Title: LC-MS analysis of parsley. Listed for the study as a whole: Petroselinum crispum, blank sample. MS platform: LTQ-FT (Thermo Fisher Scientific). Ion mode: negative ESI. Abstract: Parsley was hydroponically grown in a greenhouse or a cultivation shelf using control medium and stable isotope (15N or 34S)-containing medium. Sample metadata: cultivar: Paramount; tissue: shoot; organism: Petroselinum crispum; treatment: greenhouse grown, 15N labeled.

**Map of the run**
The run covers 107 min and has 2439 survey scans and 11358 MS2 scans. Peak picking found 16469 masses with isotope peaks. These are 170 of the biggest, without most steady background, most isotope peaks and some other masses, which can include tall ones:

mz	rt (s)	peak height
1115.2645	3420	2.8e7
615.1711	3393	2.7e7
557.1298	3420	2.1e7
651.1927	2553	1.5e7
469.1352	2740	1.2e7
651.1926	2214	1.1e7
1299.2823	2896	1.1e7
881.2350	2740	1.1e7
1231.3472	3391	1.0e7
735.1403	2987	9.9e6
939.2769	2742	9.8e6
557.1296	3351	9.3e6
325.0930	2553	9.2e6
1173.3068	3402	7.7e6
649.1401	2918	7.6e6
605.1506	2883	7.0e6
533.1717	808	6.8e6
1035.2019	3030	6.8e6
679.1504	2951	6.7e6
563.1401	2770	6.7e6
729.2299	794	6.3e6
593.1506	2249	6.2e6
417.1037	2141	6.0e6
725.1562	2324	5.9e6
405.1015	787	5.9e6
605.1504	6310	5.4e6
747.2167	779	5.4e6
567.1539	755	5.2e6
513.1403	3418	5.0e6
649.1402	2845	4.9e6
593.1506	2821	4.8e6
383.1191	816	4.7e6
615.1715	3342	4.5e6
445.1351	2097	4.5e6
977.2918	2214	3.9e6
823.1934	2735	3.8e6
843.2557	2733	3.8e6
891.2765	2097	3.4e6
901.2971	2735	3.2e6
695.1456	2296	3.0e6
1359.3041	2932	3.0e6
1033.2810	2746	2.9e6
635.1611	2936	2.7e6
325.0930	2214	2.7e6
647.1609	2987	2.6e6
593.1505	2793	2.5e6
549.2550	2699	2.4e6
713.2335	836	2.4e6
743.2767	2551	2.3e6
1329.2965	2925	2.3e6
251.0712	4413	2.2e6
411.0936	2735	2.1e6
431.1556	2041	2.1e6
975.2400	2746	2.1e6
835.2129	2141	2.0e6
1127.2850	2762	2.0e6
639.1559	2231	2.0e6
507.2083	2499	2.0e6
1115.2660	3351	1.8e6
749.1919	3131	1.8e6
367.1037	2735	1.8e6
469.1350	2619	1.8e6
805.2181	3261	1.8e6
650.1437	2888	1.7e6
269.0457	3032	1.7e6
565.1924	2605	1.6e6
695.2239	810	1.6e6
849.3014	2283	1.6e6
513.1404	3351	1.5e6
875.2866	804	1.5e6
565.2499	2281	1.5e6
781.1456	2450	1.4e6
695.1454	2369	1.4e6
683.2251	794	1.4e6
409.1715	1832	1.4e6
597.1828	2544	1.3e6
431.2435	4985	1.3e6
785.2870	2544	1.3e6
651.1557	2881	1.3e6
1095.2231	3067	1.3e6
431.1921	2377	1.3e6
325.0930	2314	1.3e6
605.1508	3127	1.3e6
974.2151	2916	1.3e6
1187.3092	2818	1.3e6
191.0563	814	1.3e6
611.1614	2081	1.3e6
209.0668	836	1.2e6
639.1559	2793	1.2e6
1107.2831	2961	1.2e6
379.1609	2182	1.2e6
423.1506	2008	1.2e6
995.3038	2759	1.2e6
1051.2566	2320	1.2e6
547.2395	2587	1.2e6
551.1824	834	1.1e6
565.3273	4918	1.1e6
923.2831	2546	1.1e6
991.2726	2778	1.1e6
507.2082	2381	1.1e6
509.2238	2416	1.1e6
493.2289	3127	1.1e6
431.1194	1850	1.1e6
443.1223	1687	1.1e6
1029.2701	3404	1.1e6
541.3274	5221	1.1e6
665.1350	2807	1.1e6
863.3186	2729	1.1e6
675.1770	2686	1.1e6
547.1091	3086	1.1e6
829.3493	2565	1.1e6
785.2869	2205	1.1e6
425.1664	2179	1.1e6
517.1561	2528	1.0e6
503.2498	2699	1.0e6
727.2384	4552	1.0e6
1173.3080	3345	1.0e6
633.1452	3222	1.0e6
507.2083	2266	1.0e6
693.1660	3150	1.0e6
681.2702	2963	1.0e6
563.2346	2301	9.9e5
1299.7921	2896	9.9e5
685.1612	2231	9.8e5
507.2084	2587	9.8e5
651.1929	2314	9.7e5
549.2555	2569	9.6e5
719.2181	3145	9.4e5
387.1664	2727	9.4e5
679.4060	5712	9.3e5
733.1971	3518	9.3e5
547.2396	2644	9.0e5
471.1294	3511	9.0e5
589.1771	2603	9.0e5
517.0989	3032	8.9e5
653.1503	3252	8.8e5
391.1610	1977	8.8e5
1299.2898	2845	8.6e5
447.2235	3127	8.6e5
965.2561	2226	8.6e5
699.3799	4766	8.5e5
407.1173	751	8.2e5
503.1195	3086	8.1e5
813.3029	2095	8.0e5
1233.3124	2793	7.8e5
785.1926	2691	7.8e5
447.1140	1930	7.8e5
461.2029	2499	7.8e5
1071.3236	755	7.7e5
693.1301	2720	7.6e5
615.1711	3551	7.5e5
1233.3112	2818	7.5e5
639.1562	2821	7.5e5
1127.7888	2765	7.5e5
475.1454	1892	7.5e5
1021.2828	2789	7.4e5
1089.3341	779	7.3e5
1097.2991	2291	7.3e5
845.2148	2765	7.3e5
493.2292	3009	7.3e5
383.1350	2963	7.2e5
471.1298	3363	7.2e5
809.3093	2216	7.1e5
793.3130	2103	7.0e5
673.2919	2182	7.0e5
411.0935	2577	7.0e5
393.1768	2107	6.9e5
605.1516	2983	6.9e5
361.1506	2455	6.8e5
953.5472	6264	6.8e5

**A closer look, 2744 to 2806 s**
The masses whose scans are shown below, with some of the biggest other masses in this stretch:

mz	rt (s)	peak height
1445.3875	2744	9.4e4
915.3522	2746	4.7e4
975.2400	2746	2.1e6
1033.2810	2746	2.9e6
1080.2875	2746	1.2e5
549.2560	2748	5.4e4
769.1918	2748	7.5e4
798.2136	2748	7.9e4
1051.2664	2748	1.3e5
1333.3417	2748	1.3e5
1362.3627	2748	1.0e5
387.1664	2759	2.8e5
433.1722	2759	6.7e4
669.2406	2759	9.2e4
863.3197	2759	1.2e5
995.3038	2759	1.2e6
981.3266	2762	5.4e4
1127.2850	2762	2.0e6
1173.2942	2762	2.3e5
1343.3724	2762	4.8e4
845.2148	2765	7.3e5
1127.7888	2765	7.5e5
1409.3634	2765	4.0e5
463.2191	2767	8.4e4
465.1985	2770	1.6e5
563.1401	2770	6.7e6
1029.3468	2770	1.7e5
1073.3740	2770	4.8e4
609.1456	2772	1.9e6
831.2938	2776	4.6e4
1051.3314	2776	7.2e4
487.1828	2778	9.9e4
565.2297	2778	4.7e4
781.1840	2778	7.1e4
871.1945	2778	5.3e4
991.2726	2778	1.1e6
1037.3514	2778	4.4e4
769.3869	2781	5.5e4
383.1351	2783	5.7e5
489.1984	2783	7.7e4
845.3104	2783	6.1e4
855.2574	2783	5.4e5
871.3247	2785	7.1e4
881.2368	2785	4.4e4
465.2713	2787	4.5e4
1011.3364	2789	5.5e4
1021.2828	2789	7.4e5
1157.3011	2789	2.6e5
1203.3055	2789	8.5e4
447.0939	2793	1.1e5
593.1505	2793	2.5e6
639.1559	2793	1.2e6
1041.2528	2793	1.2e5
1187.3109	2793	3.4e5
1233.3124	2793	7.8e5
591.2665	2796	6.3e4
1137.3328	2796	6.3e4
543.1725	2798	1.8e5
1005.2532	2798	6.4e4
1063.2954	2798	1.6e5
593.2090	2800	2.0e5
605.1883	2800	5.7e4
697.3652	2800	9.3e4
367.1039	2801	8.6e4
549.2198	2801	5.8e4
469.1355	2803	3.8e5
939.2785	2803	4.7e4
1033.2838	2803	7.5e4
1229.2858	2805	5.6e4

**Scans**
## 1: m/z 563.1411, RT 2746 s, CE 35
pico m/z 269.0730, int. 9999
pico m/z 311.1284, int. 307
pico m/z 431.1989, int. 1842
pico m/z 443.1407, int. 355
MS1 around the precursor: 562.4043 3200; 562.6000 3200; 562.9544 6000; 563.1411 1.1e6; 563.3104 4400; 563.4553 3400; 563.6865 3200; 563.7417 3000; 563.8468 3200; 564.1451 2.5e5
The ion is C26H27O14-. A better scan would help confirm this. Much of the strong signal is not assigned to this ion.

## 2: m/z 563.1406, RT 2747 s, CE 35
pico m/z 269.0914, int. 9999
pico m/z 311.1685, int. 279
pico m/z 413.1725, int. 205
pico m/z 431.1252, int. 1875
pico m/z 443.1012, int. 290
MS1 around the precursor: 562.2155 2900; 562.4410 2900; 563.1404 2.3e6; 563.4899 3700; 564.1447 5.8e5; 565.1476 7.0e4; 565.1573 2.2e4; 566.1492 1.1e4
Best ion formula, uncertain: C26H27O14-. A better scan would help confirm this. Much of the strong signal is not assigned to this ion.

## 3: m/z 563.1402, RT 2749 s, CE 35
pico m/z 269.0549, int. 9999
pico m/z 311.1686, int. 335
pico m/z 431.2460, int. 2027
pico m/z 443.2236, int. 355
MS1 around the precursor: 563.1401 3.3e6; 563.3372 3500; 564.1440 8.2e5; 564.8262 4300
The ion is C26H27O14-. A better scan would help confirm this. Much of the strong signal is not assigned to this ion.

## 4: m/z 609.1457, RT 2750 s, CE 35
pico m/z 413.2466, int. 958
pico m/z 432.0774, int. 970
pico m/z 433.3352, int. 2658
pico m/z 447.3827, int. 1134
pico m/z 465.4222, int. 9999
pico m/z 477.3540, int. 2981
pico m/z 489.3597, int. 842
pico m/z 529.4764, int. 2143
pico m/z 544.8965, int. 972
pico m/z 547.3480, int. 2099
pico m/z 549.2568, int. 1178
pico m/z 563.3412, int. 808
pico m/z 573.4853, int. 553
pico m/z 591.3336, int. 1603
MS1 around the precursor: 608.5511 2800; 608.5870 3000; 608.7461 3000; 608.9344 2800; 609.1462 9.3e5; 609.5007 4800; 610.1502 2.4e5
The ion is C27H29O16-. Much of the strong signal is not assigned to this ion.

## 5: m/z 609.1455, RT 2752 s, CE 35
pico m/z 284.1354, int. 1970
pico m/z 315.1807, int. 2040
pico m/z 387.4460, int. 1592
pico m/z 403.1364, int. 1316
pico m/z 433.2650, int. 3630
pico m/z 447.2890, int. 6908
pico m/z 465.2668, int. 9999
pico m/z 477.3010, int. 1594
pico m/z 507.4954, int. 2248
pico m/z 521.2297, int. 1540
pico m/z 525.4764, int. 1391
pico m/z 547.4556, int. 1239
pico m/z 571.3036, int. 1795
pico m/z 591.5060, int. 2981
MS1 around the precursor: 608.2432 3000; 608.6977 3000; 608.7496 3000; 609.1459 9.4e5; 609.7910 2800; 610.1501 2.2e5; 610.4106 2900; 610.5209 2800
Best ion formula, uncertain: C27H29O16-. Much of the strong signal is not assigned to this ion.

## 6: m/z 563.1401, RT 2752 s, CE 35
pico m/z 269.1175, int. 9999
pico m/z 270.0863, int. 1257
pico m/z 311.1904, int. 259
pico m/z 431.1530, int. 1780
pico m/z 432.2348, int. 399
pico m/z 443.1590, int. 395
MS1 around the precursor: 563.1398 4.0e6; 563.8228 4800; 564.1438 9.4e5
Ion C26H27O14-, likely [M-H]- of C26H28O14; structure open. A better scan would help confirm this. Estimated probability 0.70.
Chance of each structure for C26H28O14 [M-H]-:
- Apiin, O=c1cc(-c2ccc(O)cc2)oc2cc(OC3OC(CO)C(O)C(O)C3OC3OCC(O)(CO)C3O)cc(O)c12: 23%
- O=c1cc(-c2ccc(O)cc2)oc2cc(OC3OC(CO)C(OC4OCC(O)(CO)C4O)C(O)C3O)cc(O)c12: 6%
- O=c1cc(-c2ccc(OC3OC(CO)C(OC4OC(CO)C(O)C4O)C(O)C3O)cc2)oc2cc(O)cc(O)c12: 5%
- lucidin 3-O-beta-primveroside, O=C1c2ccccc2C(=O)c2c1cc(OC1OC(COC3OCC(O)C(O)C3O)C(O)C(O)C1O)c(CO)c2O: 5%
- O=c1cc(-c2ccc(O)cc2)oc2cc(OC3OC(CO)C(O)C(O)C3OC3OCC(O)C(O)C3O)cc(O)c12: 4%
- none of these: 57%
Fragment ions:
- 269.1175 C17H17O3-

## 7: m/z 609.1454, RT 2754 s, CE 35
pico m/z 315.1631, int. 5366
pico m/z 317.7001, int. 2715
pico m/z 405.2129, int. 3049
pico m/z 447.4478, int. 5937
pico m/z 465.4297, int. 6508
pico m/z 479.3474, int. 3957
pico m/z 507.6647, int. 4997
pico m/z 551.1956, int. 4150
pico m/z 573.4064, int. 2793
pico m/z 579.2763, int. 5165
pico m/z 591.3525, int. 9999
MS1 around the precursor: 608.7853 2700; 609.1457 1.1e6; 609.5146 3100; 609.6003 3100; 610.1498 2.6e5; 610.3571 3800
Appears at about the same time as scan 6, and the two masses fit one molecule, C26H28O14, as [M-H]- there and [M+HCOO]- here. The ion is then C27H29O16-.

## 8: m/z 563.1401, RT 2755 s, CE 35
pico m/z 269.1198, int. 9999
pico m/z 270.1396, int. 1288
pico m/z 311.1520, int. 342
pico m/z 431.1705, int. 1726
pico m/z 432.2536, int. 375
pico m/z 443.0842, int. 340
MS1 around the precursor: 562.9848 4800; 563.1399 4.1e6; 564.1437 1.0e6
The ion is C26H27O14-. A better scan would help confirm this.

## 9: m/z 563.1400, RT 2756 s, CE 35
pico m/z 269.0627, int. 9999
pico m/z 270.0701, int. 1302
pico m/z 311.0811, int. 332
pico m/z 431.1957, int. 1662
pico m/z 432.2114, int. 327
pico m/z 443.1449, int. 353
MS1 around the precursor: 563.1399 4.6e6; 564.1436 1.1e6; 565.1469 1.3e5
Best ion formula, uncertain: C26H27O14-. Another ion of the same compound would help confirm this.

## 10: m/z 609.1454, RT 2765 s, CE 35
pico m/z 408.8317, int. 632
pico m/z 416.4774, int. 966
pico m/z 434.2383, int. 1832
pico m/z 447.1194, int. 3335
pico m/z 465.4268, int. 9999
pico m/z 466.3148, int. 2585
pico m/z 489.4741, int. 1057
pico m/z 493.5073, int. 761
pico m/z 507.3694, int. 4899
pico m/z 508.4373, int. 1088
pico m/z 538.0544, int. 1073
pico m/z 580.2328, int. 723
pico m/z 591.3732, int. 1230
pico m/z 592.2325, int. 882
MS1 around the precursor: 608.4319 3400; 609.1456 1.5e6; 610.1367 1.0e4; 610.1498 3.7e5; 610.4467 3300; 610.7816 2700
This mass peaks at the same time as that of scan 6, and the two masses fit one molecule, C26H28O14, as [M-H]- there and [M+HCOO]- here. So this ion is probably C27H29O16-.

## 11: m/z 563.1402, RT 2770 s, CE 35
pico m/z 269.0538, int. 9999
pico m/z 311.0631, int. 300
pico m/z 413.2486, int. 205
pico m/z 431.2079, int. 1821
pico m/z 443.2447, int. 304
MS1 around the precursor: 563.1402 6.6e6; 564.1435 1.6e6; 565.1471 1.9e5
The ion is C26H27O14-. A better scan would help confirm this.

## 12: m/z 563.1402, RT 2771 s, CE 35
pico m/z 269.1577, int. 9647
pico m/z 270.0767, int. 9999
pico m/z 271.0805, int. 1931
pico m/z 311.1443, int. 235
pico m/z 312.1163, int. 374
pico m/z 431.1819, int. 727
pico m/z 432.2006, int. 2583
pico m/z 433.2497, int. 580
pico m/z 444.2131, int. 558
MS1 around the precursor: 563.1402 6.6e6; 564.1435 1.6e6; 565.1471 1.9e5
The ion is C26H27O14-. A better scan would help confirm this. Much of the strong signal is not assigned to this ion.

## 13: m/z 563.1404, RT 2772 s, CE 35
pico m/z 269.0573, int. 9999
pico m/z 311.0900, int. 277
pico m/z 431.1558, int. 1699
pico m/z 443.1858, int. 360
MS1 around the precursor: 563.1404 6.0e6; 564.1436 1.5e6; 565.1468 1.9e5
The ion is C26H27O14-. A better scan would help confirm this. Much of the strong signal is not assigned to this ion.

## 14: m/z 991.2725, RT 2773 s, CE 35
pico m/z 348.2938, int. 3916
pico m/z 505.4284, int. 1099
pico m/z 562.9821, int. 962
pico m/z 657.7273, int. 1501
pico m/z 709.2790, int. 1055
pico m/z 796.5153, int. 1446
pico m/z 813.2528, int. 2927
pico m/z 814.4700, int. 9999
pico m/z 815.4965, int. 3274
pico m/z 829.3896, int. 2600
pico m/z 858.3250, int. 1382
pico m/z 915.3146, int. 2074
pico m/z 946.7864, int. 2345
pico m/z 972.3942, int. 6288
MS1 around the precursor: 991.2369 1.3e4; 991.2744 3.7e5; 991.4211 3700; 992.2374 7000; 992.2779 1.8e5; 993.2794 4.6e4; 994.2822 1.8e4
Best ion formula, uncertain: C45H51O25-. A better scan would help confirm this. Much of the strong signal is not assigned to this ion.

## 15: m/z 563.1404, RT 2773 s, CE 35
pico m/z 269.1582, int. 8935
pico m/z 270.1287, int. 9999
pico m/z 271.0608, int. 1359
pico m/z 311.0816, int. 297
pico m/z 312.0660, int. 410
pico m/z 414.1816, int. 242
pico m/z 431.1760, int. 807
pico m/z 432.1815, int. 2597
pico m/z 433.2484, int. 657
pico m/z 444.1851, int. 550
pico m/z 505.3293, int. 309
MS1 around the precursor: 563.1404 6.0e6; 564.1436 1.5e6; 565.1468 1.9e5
Best ion formula, uncertain: C26H27O14-. Another ion of the same compound would help confirm this.

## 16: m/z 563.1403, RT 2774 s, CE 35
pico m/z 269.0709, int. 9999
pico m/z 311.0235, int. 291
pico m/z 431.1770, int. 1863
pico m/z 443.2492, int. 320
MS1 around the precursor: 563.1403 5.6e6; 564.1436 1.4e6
Best ion formula, uncertain: C26H27O14-. A better scan would help confirm this. Much of the strong signal is not assigned to this ion.

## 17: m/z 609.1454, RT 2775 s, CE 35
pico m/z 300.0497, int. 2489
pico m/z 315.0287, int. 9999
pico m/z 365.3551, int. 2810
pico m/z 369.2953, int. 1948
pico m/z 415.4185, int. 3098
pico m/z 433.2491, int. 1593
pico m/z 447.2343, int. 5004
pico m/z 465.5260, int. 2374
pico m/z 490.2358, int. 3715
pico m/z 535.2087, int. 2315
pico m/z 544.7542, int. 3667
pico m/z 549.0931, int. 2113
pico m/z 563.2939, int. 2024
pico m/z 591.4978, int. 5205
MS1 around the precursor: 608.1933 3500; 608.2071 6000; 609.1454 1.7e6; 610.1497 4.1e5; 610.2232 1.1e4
This mass peaks at the same time as that of scan 6, and together they fit one molecule, C26H28O14, as [M-H]- there and [M+HCOO]- here. The ion is then C27H29O16-.

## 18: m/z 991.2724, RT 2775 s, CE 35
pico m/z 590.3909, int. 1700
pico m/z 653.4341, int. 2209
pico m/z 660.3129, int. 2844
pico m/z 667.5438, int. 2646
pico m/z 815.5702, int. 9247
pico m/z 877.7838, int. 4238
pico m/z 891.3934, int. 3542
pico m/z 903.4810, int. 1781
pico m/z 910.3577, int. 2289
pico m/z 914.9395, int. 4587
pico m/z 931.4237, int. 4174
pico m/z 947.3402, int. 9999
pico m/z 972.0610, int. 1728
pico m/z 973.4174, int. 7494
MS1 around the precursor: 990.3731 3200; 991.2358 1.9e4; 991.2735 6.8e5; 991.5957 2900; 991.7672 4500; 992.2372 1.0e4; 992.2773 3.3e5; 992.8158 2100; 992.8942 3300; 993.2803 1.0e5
Ion C45H51O25-, likely [M+CH3COO]- of C43H48O23; structure open. Much of the strong signal is not assigned to this ion.

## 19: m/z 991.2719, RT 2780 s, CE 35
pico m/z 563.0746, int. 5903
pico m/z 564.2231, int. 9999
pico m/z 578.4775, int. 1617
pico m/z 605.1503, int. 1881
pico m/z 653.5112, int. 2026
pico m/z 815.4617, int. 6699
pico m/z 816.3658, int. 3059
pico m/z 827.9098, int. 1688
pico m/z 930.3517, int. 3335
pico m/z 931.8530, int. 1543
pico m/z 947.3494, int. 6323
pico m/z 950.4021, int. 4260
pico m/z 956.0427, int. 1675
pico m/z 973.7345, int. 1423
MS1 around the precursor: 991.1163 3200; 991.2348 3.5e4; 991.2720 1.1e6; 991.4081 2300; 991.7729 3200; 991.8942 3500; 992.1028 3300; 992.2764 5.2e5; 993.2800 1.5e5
Best ion formula, uncertain: C45H51O25-. Much of the strong signal is not assigned to this ion.

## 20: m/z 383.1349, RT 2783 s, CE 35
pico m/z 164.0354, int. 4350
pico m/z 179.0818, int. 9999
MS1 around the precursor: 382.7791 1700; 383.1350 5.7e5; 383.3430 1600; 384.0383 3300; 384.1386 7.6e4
Best ion formula, uncertain: C18H23O9-. A better scan would help confirm this. Much of the strong signal is not assigned to this ion.

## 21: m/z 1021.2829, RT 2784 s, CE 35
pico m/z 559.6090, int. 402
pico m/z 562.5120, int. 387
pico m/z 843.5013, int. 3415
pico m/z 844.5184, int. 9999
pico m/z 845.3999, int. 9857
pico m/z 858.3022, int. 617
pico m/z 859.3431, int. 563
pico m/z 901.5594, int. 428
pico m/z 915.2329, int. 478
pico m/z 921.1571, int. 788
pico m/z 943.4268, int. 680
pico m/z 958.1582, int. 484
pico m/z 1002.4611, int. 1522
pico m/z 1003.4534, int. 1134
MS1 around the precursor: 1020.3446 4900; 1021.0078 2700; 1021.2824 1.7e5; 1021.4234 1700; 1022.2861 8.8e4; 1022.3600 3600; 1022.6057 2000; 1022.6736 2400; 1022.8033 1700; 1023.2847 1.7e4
Best ion formula, uncertain: C46H53O26-. Much of the strong signal is not assigned to this ion.

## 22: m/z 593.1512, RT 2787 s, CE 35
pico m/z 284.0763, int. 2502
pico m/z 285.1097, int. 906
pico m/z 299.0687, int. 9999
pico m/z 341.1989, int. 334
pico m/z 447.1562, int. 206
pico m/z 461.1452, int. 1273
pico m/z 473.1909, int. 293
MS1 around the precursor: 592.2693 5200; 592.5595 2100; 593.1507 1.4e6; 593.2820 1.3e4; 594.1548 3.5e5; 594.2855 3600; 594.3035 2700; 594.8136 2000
Best ion formula, uncertain: C27H29O15-. A better scan would help confirm this.

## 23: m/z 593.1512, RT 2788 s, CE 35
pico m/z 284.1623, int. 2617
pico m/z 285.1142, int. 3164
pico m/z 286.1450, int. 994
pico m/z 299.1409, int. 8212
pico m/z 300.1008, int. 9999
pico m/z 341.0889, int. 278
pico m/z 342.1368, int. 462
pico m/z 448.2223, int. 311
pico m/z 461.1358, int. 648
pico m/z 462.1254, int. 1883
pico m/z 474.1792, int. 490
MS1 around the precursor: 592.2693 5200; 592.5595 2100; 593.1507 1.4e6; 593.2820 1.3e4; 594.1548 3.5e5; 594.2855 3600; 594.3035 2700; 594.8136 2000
Best ion formula, uncertain: C27H29O15-. A better scan would help confirm this. Estimated probability 0.70.
Fragment ions:
- 300.1008 C17H16O5-•
- 285.1142 C17H17O4-

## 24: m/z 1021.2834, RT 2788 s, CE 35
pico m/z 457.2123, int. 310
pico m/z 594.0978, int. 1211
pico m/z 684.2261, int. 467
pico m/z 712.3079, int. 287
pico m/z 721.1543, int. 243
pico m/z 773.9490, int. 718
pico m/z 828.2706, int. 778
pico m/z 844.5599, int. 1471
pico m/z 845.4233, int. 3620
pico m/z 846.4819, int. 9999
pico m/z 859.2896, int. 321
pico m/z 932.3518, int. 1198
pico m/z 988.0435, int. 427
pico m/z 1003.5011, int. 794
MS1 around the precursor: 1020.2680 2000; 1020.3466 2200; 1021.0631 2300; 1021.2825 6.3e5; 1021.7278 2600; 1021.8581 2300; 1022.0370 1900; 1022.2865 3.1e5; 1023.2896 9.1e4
Best ion formula, uncertain: C46H53O26-. A better scan would help confirm this. Much of the strong signal is not assigned to this ion.

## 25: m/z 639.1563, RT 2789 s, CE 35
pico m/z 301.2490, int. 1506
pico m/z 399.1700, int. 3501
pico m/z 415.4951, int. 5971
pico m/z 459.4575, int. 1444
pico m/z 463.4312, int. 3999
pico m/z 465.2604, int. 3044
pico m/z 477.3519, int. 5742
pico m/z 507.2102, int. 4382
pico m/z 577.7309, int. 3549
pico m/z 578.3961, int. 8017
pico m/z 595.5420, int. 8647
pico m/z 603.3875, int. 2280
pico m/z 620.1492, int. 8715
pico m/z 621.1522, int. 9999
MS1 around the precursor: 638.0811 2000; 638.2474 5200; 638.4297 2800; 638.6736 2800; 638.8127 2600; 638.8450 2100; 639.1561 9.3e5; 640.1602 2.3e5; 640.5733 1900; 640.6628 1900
Comes out with scan 22, and the two masses fit one molecule, C27H30O15, as [M-H]- there and [M+HCOO]- here. So this ion is probably C28H31O17-.

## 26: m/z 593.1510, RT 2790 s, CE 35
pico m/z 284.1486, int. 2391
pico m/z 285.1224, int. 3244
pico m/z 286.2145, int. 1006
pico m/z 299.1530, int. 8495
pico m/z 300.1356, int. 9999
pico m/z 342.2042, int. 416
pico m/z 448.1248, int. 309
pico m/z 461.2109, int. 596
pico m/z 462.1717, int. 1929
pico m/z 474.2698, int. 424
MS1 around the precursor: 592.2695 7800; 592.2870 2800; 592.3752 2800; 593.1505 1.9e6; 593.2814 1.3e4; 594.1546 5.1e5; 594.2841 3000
Best ion formula, uncertain: C27H29O15-. A better scan would help confirm this.

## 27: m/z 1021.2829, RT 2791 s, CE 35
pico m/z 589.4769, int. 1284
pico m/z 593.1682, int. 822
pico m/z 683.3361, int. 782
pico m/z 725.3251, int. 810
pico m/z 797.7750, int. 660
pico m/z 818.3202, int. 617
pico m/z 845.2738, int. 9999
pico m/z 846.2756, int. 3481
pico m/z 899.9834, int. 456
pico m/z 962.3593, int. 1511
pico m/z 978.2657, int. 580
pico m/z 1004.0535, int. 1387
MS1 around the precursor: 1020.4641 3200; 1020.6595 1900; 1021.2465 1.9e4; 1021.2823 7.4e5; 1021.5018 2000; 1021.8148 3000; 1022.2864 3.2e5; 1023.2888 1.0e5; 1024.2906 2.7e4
Best ion formula, uncertain: C46H53O26-. A better scan would help confirm this.

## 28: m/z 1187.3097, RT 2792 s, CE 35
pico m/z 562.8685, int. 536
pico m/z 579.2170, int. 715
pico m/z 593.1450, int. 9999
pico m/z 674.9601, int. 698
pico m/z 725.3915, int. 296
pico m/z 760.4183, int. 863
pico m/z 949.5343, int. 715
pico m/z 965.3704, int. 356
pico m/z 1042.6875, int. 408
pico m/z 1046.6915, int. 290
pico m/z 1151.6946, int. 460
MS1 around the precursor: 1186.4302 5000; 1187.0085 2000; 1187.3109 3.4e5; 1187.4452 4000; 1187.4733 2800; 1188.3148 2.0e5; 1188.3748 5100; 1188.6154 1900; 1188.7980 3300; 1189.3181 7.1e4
Comes out with scan 22, and the two masses fit one molecule, C27H30O15, as [M-H]- there and [2M-H]- here. So this ion is probably C54H59O30-.

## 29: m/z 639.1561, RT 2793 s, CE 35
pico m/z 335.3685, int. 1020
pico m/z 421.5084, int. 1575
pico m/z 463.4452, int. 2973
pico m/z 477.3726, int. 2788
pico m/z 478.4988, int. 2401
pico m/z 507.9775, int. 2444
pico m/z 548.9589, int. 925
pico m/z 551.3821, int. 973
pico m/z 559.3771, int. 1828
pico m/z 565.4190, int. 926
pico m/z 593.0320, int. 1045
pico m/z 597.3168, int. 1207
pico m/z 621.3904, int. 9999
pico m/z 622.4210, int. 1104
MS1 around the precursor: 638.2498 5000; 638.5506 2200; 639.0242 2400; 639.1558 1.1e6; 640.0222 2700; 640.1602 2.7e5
Appears at about the same time as scan 22, and the two masses fit one molecule, C27H30O15, as [M-H]- there and [M+HCOO]- here. So this ion is probably C28H31O17-.

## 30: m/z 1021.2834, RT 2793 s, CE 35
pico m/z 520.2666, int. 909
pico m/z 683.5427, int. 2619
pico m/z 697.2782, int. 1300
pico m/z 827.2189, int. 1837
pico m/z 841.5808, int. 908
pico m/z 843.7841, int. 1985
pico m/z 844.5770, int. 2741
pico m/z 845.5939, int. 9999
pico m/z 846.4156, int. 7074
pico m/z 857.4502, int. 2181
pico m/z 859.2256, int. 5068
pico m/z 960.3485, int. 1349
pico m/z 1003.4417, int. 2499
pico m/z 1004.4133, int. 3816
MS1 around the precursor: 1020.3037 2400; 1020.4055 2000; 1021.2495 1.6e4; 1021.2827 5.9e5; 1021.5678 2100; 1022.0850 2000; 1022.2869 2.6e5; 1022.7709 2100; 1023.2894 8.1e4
Ion C46H53O26-, likely [M-H]- of C46H54O26; structure open. Much of the strong signal is not assigned to this ion.

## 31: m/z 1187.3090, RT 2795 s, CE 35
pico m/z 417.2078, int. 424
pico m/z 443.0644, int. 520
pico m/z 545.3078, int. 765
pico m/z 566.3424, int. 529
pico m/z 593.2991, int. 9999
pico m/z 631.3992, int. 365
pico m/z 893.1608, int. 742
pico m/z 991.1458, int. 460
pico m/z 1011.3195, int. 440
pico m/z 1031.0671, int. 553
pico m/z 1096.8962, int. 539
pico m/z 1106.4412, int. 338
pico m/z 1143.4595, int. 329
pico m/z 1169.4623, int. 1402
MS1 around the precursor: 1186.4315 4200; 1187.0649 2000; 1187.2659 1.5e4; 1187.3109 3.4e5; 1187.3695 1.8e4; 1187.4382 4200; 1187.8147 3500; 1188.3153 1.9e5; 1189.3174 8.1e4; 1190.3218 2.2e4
Appears at about the same time as scan 22, and together they fit one molecule, C27H30O15, as [M-H]- there and [2M-H]- here. That would make the ion C54H59O30-.

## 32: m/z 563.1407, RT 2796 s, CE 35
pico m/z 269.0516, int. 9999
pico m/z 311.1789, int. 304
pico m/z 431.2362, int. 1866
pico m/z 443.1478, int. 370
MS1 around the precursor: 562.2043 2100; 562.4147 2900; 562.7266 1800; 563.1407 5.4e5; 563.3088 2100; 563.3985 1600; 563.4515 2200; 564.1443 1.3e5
The ion is C26H27O14-. Estimated probability 0.99.
Chance of each structure for C26H28O14 [M-H]-:
- Apiin, O=c1cc(-c2ccc(O)cc2)oc2cc(OC3OC(CO)C(O)C(O)C3OC3OCC(O)(CO)C3O)cc(O)c12: 13%
- none of these: 87%
Fragment ions:
- 269.0516 C8H13O10-

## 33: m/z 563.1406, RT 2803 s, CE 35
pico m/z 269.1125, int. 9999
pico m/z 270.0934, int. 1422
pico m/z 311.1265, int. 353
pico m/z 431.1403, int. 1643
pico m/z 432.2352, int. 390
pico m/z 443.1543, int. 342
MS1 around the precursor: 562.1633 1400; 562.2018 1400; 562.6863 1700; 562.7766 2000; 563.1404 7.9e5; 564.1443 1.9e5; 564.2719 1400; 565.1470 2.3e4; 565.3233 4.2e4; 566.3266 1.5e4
The ion is C26H27O14-. A better scan would help confirm this. Much of the strong signal is not assigned to this ion.

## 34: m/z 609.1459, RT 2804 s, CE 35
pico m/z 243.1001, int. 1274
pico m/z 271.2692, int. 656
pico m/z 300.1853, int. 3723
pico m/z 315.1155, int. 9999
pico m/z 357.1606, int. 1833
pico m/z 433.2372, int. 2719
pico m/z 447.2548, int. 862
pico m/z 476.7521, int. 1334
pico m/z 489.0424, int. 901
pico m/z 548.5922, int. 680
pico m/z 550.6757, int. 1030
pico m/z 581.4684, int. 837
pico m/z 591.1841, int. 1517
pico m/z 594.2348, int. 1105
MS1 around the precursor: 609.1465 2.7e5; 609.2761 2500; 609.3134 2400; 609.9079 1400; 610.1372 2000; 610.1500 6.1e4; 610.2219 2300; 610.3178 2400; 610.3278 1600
This mass peaks at the same time as that of scan 6, and together they fit one molecule, C26H28O14, as [M-H]- there and [M+HCOO]- here. The ion is then C27H29O16-.

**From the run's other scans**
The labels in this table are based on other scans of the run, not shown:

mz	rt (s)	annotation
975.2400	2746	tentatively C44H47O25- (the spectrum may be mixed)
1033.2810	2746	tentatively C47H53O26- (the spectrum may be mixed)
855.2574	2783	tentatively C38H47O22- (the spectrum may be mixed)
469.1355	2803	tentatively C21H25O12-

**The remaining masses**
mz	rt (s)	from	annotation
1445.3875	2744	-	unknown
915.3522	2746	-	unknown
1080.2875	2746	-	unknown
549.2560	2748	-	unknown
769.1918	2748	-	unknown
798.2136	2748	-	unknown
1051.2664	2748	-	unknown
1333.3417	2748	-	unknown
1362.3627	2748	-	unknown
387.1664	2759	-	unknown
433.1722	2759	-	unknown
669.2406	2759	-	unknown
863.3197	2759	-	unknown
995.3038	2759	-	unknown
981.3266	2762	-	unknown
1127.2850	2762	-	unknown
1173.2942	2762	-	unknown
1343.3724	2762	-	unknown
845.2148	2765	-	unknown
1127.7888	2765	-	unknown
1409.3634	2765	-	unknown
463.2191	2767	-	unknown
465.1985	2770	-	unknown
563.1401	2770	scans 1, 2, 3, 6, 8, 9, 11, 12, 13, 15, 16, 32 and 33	probably C26H28O14 [M-H]-
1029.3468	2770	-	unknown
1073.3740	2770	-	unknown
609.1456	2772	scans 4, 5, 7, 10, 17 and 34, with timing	probably [M+HCOO]- of the molecule that gives 563.1401 (C26H28O14)
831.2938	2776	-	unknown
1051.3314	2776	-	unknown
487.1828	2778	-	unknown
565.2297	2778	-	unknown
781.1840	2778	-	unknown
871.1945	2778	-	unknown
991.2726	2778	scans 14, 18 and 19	probably C43H48O23 [M+CH3COO]- (the spectrum may be mixed)
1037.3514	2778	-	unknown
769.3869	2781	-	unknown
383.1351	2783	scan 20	tentatively C18H23O9- (the spectrum may be mixed)
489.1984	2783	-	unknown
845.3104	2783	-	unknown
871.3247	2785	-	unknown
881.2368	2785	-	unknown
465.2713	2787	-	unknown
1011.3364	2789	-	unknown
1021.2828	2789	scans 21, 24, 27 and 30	probably C46H54O26 [M-H]- (the spectrum may be mixed)
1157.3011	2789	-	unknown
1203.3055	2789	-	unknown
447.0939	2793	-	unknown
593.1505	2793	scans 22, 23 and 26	tentatively C27H29O15-, which with 639.1559 and 1187.3109 fits [M-H]- of C27H30O15
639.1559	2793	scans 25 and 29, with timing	probably [M+HCOO]- of the molecule that gives 593.1505 (tentatively C27H30O15)
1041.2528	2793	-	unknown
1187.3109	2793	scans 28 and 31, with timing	probably [2M-H]- of the molecule that gives 593.1505 (tentatively C27H30O15)
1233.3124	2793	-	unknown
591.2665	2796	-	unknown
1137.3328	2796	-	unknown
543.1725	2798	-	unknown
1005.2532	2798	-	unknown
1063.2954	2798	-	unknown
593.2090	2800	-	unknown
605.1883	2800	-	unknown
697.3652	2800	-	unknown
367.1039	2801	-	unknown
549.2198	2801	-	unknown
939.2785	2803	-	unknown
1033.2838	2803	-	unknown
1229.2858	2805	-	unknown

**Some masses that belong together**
- At 2770 s, 2 masses probably come from one molecule, C26H28O14: 563.1401 [M-H]- and 609.1456 [M+HCOO]-.
- At 2793 s, 3 masses probably come from one molecule, C27H30O15: 593.1505 [M-H]-, 639.1559 [M+HCOO]- and 1187.3109 [2M-H]-.